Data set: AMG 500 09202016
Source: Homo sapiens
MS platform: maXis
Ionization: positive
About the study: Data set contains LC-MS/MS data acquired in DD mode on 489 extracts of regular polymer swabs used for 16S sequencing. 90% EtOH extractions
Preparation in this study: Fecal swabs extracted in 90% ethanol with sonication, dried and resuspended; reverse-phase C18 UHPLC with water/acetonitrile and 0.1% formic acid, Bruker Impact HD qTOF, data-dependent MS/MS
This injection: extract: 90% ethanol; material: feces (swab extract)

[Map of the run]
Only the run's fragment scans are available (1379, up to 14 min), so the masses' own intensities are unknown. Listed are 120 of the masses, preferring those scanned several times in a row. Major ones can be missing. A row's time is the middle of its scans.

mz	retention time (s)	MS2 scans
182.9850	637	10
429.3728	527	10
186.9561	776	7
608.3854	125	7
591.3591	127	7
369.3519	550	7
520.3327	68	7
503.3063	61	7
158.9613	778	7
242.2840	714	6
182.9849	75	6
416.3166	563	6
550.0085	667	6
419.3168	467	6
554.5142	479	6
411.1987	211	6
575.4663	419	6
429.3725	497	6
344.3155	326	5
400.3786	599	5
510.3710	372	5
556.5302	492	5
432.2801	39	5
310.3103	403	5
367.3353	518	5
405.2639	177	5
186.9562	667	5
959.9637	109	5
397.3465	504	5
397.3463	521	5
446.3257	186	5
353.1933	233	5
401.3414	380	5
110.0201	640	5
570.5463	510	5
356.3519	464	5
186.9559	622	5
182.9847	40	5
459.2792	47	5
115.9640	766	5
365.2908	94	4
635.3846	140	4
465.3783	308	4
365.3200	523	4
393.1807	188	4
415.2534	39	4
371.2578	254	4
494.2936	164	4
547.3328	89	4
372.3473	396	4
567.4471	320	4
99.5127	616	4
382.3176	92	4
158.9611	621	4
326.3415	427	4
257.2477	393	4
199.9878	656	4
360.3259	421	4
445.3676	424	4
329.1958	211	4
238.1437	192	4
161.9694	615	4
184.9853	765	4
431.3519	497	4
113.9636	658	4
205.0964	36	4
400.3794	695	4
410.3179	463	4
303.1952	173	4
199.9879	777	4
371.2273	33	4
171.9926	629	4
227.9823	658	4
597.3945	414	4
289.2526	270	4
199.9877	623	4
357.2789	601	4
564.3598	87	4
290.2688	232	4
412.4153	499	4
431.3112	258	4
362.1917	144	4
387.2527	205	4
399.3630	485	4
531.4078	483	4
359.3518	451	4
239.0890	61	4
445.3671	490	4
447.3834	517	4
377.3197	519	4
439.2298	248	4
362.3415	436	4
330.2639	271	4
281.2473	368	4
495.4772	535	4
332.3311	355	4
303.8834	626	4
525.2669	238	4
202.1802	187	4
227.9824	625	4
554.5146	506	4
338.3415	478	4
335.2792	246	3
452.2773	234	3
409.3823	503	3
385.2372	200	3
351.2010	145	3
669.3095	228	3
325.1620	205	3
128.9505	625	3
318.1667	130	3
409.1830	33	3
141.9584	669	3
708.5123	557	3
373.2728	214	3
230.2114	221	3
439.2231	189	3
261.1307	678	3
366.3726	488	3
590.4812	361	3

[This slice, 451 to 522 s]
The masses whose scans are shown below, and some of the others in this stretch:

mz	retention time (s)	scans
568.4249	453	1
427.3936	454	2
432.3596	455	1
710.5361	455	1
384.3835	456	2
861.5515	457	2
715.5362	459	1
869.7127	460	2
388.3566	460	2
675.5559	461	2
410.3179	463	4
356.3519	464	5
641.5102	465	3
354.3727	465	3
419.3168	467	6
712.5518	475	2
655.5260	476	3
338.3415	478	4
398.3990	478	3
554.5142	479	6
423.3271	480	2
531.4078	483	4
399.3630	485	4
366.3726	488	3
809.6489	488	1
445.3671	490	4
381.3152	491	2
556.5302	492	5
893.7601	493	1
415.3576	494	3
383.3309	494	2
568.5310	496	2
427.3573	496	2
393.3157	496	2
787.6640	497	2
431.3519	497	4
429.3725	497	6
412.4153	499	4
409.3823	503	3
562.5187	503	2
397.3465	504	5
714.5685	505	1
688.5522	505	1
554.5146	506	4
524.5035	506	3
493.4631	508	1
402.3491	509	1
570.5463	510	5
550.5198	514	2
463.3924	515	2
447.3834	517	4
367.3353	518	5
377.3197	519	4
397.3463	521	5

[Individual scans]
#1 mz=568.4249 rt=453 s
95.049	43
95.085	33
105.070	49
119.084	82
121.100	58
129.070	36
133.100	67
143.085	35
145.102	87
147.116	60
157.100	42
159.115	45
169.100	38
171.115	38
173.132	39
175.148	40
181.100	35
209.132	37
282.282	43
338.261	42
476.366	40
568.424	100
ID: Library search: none. No confident formula. Low-mass fragments fit 147.116 C11H15+, 143.085 C11H11+, 129.070 C10H9+, 105.070 C8H9+, 95.049 C6H7O+.

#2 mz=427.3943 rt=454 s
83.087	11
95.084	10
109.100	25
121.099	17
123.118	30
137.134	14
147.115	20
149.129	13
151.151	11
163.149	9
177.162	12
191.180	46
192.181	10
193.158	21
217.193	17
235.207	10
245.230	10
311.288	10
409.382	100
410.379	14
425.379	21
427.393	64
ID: The ion is C30H51O+. Class: Prenol lipids.
Structure candidates for C30H50O [M+H]+, most likely first:
- obtusifoliol, C=C(CCC(C)C1CCC2(C)C3=C(CCC12C)C1(C)CCC(O)C(C)C1CC3)C(C)C: 0.10
- Butyrospermol, CC(C)=CCCC(C)C1CCC2(C)C3=CCC4C(C)(C)C(O)CCC4(C)C3CCC12C: 0.04
- CC(=CCCC(C)C1CCC2(C)C3=C(CCC12C)C1(C)CCCC(C)(C)C1CC3)CO: 0.03
- other: 0.83
Peak formulas, by exact mass:
- 427.393: C30H51O+ precursor
- 409.382: C30H49+
- 193.158: C13H21O+
- 191.180: C14H23+
- 123.118: C9H15+
- 109.100: C8H13+

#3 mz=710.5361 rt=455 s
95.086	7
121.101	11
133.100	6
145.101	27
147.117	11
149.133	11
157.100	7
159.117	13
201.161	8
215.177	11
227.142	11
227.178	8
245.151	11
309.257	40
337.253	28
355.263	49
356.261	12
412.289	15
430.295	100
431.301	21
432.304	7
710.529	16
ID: Ion C44H72NO6+, likely [M+H]+ of C44H71NO6; structure open. Class: Steroids and steroid derivatives.
Structure candidates for C44H71NO6 [M+H]+, most likely first:
- CCCCCC=CCC=CCCCCCCCC(=O)OC1CCC2(C)C(CCC3C2CC(=O)C2(C)C(C(C)CCC(=O)NCC(=O)O)CCC32)C1 (in silico): 0.16
- other: 0.84
Peak formulas, by exact mass:
- 710.529: C44H72NO6+ precursor
- 430.295: C26H40NO4+
- 355.263: C24H35O2+
- 337.253: C24H33O+
- 309.257: C23H33+
- 227.142: C16H19O+
- 159.117: C12H15+
- 149.133: C11H17+
- 147.117: C11H15+
- 145.101: C11H13+
- 121.101: C9H13+
- 95.086: C7H11+

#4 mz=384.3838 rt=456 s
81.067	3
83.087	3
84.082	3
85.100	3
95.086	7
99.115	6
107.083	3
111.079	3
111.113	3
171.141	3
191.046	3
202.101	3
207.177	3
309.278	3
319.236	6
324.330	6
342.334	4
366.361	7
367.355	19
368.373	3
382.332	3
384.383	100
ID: The ion is C24H50NO2+.

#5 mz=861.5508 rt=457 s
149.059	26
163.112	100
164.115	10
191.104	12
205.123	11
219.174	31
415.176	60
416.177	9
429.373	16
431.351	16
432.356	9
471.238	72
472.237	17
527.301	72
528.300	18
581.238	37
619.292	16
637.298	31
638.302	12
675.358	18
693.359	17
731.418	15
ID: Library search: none. No confident formula. Low-mass fragments fit 163.112 C11H15O+.

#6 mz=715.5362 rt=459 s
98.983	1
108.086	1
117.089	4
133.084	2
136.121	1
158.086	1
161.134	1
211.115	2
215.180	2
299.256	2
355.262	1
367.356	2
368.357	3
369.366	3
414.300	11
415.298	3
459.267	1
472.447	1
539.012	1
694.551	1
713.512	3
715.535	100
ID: Best ion formula, uncertain: C37H77N2NaO7P+. Another ion of the same compound would help confirm this.

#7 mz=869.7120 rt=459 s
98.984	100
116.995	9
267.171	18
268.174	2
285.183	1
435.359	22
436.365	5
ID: [2M+H]+ of C24H51O4P; best candidate, uncertain: Tris(2-ethylhexyl)phosphate, CCCCC(CC)COP(=O)(OCC(CC)CCCC)OCC(CC)CCCC. Class: Organic phosphoric acids and derivatives. Another ion of the same compound would help confirm this.
Peak formulas, by exact mass:
- 435.359: C24H52O4P+
- 267.171: C12H28O4P+
- 98.984: H4O4P+

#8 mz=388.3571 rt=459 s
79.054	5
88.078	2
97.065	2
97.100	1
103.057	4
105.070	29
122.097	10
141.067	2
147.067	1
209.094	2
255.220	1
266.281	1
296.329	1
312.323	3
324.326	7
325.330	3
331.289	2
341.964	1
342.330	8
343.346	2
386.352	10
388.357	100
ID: Ion C26H46NO+, likely [M+H]+ of C26H45NO; structure open.
Peak formulas, by exact mass:
- 388.357: C26H46NO+ precursor
- 324.326: C21H42NO+
- 122.097: C8H12N+
- 105.070: C8H9+
- 97.100: C7H13+
- 97.065: C6H9O+
- 79.054: C6H7+

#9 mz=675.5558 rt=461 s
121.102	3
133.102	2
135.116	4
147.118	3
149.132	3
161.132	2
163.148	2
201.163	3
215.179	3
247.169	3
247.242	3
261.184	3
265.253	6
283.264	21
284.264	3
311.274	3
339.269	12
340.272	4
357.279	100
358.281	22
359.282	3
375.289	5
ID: Ion C42H75O6+, likely [M+H]+ of C42H74O6; structure open. Class: Steroids and steroid derivatives.
Structure candidates for C42H74O6 [M+H]+, most likely first:
- CCCCCCC(O)CCCCCCCCCCC(=O)OC1CCC2(C)C(CCC3C2CC(O)C2(C)C(C(C)CCC(=O)O)CCC32)C1 (in silico): 0.08
- CCCCCCC(O)CCCCCCCCCCC(=O)OC1CCC2(C)C(C1)CC(O)C1C2CCC2(C)C(C(C)CCC(=O)O)CCC12 (in silico): 0.06
- other: 0.86
Peak formulas, by exact mass:
- 375.289: C24H39O3+
- 357.279: C24H37O2+
- 339.269: C24H35O+
- 283.264: C18H35O2+
- 265.253: C18H33O+

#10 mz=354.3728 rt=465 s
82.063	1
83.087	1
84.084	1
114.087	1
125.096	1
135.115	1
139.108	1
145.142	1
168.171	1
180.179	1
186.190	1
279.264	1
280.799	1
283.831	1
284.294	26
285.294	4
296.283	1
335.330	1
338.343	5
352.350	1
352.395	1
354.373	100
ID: Ion C23H48NO+, likely [M+H]+ of C23H47NO; structure open.
Peak formulas, by exact mass:
- 354.373: C23H48NO+ precursor
- 284.294: C18H38NO+

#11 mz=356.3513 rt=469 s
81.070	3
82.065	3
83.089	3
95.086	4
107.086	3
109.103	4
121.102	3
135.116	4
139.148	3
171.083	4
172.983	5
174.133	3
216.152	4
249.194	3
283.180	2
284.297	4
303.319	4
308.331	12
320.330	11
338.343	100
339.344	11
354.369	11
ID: The ion is C22H46NO2+.
Peak formulas, by exact mass:
- 338.343: C22H44NO+
- 320.330: C22H42N+
- 308.331: C21H42N+

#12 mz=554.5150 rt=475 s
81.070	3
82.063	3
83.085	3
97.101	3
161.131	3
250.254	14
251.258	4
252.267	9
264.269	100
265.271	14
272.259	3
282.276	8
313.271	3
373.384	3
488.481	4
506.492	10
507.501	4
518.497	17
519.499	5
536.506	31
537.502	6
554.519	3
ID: Ion C34H68NO4+, likely [M+H]+ of C34H67NO4; structure open. Class: Organooxygen compounds.
Peak formulas, by exact mass:
- 554.519: C34H68NO4+ precursor
- 506.492: C33H64NO2+
- 264.269: C18H34N+
- 250.254: C17H32N+

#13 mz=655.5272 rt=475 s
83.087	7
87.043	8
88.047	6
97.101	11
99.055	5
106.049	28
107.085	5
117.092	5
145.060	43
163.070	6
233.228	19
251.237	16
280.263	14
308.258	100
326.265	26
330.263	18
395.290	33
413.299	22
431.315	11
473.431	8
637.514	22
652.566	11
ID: Ion C37H71N2O7+, likely [M+H]+ of C37H70N2O7; structure open. Class: Carboxylic acids and derivatives.
Structure candidates for C37H70N2O7 [M+H]+, most likely first:
- CC(C)CCCCCCCCCCCC(=O)OC(CCCCCCCCCCCC(C)C)CC(=O)NCC(=O)NC(CO)C(=O)O: 0.45
- NAGlySer 15:0/17:0, CCCCCCCCCCCCCCC(=O)OC(CCCCCCCC)CCCCCCCC(=O)NCC(=O)NC(CO)C(=O)O: 0.07
- other: 0.48
Peak formulas, by exact mass:
- 637.514: C37H69N2O6+
- 473.431: C27H57N2O4+
- 413.299: C22H41N2O5+
- 395.290: C22H39N2O4+
- 330.263: C18H36NO4+
- 308.258: C19H34NO2+
- 280.263: C18H34NO+
- 251.237: C17H31O+
- 145.060: C5H9N2O3+
- 107.085: C8H11+
- 106.049: C3H8NO3+
- 99.055: C4H7N2O+
- 97.101: C7H13+

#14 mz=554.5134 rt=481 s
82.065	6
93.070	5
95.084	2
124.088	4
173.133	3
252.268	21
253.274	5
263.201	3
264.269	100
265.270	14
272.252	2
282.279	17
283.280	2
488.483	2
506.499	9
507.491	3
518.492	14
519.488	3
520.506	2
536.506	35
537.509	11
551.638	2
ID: Ion C34H68NO4+, likely [M+H]+ of C34H67NO4; structure open.
Peak formulas, by exact mass:
- 518.492: C34H64NO2+
- 282.279: C18H36NO+
- 264.269: C18H34N+
- 252.268: C17H34N+
- 93.070: C7H9+
- 82.065: C5H8N+

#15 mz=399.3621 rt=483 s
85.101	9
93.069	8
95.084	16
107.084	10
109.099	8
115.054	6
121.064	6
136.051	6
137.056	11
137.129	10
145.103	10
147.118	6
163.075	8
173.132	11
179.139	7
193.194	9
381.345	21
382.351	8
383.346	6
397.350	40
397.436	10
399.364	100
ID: Best ion formula, uncertain: C28H47O+.

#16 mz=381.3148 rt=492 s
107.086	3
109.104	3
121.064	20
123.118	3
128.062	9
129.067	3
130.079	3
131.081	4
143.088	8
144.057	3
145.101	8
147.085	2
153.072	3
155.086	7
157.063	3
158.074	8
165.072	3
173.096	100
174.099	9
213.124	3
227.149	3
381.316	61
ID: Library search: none. Candidate ion formulas, none certain: C27H41O+, score 0.75. If C27H41O+: fragment formulas: 173.096 C12H13O+, 155.086 C12H11+, 145.101 C11H13+, 121.064 C8H9O+.

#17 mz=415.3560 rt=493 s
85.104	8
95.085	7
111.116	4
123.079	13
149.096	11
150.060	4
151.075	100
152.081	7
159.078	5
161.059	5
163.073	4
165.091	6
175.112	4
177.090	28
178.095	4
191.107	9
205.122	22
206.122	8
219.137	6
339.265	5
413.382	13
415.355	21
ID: The ion is C28H47O2+.
Structure candidates for C28H46O2 [M+H]+, most likely first:
- CC(C)=CCCC(C)CCCC(C)CCCC1(C)CCc2cc(O)c(C)c(C)c2O1: 0.14
- CC(C)=CCCC(C)CCCC(C)CCCC1(C)CCc2c(C)c(O)cc(C)c2O1: 0.07
- other: 0.79
Peak formulas, by exact mass:
- 415.355: C28H47O2+ precursor
- 219.137: C14H19O2+
- 205.122: C13H17O2+
- 191.107: C12H15O2+
- 177.090: C11H13O2+
- 175.112: C12H15O+
- 165.091: C10H13O2+
- 161.059: C10H9O2+
- 151.075: C9H11O2+
- 149.096: C10H13O+
- 95.085: C7H11+

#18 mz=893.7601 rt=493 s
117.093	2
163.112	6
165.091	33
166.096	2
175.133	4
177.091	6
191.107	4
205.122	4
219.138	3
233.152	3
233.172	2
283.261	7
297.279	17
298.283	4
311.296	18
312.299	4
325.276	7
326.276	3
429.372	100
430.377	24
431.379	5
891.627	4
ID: The ion is C58H101O6+.
Peak formulas, by exact mass:
- 429.372: C29H49O2+
- 311.296: C20H39O2+
- 297.279: C19H37O2+
- 191.107: C12H15O2+
- 177.091: C11H13O2+
- 175.133: C9H19O3+
- 165.091: C10H13O2+
- 163.112: C11H15O+

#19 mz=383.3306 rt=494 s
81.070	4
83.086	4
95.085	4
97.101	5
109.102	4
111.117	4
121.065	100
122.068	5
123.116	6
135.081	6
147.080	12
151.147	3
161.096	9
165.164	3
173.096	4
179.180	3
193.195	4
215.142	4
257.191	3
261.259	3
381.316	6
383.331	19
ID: The ion is C27H43O+.
Peak formulas, by exact mass:
- 383.331: C27H43O+ precursor
- 215.142: C15H19O+
- 173.096: C12H13O+
- 161.096: C11H13O+
- 147.080: C10H11O+
- 135.081: C9H11O+
- 123.116: C9H15+
- 121.065: C8H9O+
- 111.117: C8H15+
- 109.102: C8H13+
- 97.101: C7H13+
- 83.086: C6H11+

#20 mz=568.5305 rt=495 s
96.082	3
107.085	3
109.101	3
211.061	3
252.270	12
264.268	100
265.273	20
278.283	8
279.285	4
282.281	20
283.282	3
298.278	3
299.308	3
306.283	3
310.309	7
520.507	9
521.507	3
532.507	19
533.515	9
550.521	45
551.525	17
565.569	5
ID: Ion C35H70NO4+, likely [M+H]+ of C35H69NO4; structure open. Class: Sphingolipids.
Peak formulas, by exact mass:
- 550.521: C35H68NO3+
- 532.507: C35H66NO2+
- 520.507: C34H66NO2+
- 310.309: C20H40NO+
- 278.283: C19H36N+
- 264.268: C18H34N+

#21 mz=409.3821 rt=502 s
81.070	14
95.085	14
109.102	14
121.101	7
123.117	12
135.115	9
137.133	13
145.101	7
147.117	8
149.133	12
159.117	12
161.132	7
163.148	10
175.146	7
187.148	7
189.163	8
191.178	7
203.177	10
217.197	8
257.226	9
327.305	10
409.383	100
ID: The ion is C30H49+.
Peak formulas, by exact mass:
- 409.383: C30H49+ precursor
- 327.305: C24H39+
- 257.226: C19H29+
- 189.163: C14H21+
- 187.148: C14H19+
- 163.148: C12H19+
- 161.132: C12H17+
- 159.117: C12H15+
- 149.133: C11H17+
- 147.117: C11H15+
- 145.101: C11H13+
- 137.133: C10H17+
- 123.117: C9H15+
- 121.101: C9H13+
- 109.102: C8H13+
- 95.085: C7H11+
- 81.070: C6H9+

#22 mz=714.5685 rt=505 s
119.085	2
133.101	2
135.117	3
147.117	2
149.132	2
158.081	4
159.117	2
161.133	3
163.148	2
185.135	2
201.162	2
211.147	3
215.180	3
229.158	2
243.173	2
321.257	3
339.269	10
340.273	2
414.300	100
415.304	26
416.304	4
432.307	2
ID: Ion C44H76NO6+, likely [M+H]+ of C44H75NO6; structure open. Class: Steroids and steroid derivatives.
Structure candidates for C44H75NO6 [M+H]+, most likely first:
- CCCCCCCCC=CCCCCCCCC(=O)OC1CCC2(C)C(CCC3C2CC(O)C2(C)C(C(C)CCC(=O)NCC(=O)O)CCC32)C1 (in silico): 0.10
- CCCCCCCCC=CCCCCCCCC(=O)OC1CC2C(CCC3CC(O)CCC32C)C2CCC(C(C)CCC(=O)NCC(=O)O)C12C (in silico): 0.03
- other: 0.87
Peak formulas, by exact mass:
- 414.300: C26H40NO3+
- 339.269: C24H35O+

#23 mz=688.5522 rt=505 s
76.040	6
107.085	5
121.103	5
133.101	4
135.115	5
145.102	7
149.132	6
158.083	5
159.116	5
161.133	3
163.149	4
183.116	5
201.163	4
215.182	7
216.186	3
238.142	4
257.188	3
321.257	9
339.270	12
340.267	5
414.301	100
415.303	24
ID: Ion C42H74NO6+, likely [M+H]+ of C42H73NO6; structure open. Class: Steroids and steroid derivatives.
Structure candidates for C42H73NO6 [M+H]+, most likely first:
- CCCCCCCCCCCCCCCC(=O)OC1CCC2(C)C(CCC3C2CC(O)C2(C)C(C(C)CCC(=O)NCC(=O)O)CCC32)C1: 0.45
- other: 0.55
Peak formulas, by exact mass:
- 414.301: C26H40NO3+
- 321.257: C24H33+
- 183.116: C14H15+
- 149.132: C11H17+
- 145.102: C11H13+
- 107.085: C8H11+

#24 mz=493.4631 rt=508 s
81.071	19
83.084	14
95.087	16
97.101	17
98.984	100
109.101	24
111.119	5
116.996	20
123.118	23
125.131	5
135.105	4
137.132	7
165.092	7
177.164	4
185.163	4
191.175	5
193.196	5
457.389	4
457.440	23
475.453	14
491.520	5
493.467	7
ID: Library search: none. No confident formula. Neutral losses: H2O to 475.453. Low-mass fragments fit 137.132 C10H17+, 109.101 C8H13+, 97.101 C7H13+.

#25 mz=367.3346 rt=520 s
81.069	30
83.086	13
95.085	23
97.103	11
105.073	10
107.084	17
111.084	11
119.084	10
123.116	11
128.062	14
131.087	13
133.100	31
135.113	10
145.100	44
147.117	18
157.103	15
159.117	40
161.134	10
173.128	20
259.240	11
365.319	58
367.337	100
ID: Best ion formula, uncertain: C27H43+.

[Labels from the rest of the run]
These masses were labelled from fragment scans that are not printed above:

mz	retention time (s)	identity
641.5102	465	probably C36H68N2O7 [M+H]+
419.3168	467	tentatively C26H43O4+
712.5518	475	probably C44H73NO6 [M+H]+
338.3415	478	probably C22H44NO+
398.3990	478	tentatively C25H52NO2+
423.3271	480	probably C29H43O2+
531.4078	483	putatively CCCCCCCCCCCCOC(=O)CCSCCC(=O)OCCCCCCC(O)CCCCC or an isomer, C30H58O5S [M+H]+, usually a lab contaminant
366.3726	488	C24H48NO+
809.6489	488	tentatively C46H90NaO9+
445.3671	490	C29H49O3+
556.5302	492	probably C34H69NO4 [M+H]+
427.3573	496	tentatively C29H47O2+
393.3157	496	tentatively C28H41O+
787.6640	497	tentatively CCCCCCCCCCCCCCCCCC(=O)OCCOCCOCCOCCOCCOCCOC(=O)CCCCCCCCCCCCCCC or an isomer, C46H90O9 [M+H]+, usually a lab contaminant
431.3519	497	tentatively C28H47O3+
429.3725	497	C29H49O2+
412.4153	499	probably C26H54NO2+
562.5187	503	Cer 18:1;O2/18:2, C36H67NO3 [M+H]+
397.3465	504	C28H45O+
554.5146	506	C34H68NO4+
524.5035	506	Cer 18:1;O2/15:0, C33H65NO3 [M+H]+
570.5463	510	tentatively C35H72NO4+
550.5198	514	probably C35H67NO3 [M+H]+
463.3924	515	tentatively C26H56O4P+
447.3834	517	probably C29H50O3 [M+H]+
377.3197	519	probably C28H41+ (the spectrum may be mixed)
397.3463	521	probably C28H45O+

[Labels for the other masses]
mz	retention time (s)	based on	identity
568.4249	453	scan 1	unknown
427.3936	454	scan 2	C30H51O+
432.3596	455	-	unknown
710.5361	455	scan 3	probably C44H71NO6 [M+H]+
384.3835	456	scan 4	probably C24H50NO2+
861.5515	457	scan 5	unknown
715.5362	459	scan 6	tentatively C37H77N2NaO7P+
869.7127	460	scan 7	tentatively Tris(2-ethylhexyl)phosphate, C24H51O4P [2M+H]+, usually a lab contaminant
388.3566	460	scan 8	probably C26H45NO [M+H]+
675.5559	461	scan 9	probably C42H74O6 [M+H]+
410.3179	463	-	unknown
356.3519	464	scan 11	C22H46NO2+
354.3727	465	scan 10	probably C23H47NO [M+H]+
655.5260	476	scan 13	probably C37H70N2O7 [M+H]+
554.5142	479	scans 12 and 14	probably C34H67NO4 [M+H]+
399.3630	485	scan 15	tentatively C28H47O+
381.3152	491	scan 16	unknown
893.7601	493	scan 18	C58H101O6+
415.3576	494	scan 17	C28H47O2+
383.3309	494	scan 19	C27H43O+
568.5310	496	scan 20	probably C35H69NO4 [M+H]+
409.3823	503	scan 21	C30H49+
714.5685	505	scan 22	probably C44H75NO6 [M+H]+
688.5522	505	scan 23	probably C42H73NO6 [M+H]+
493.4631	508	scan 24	unknown
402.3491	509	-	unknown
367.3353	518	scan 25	tentatively C27H43+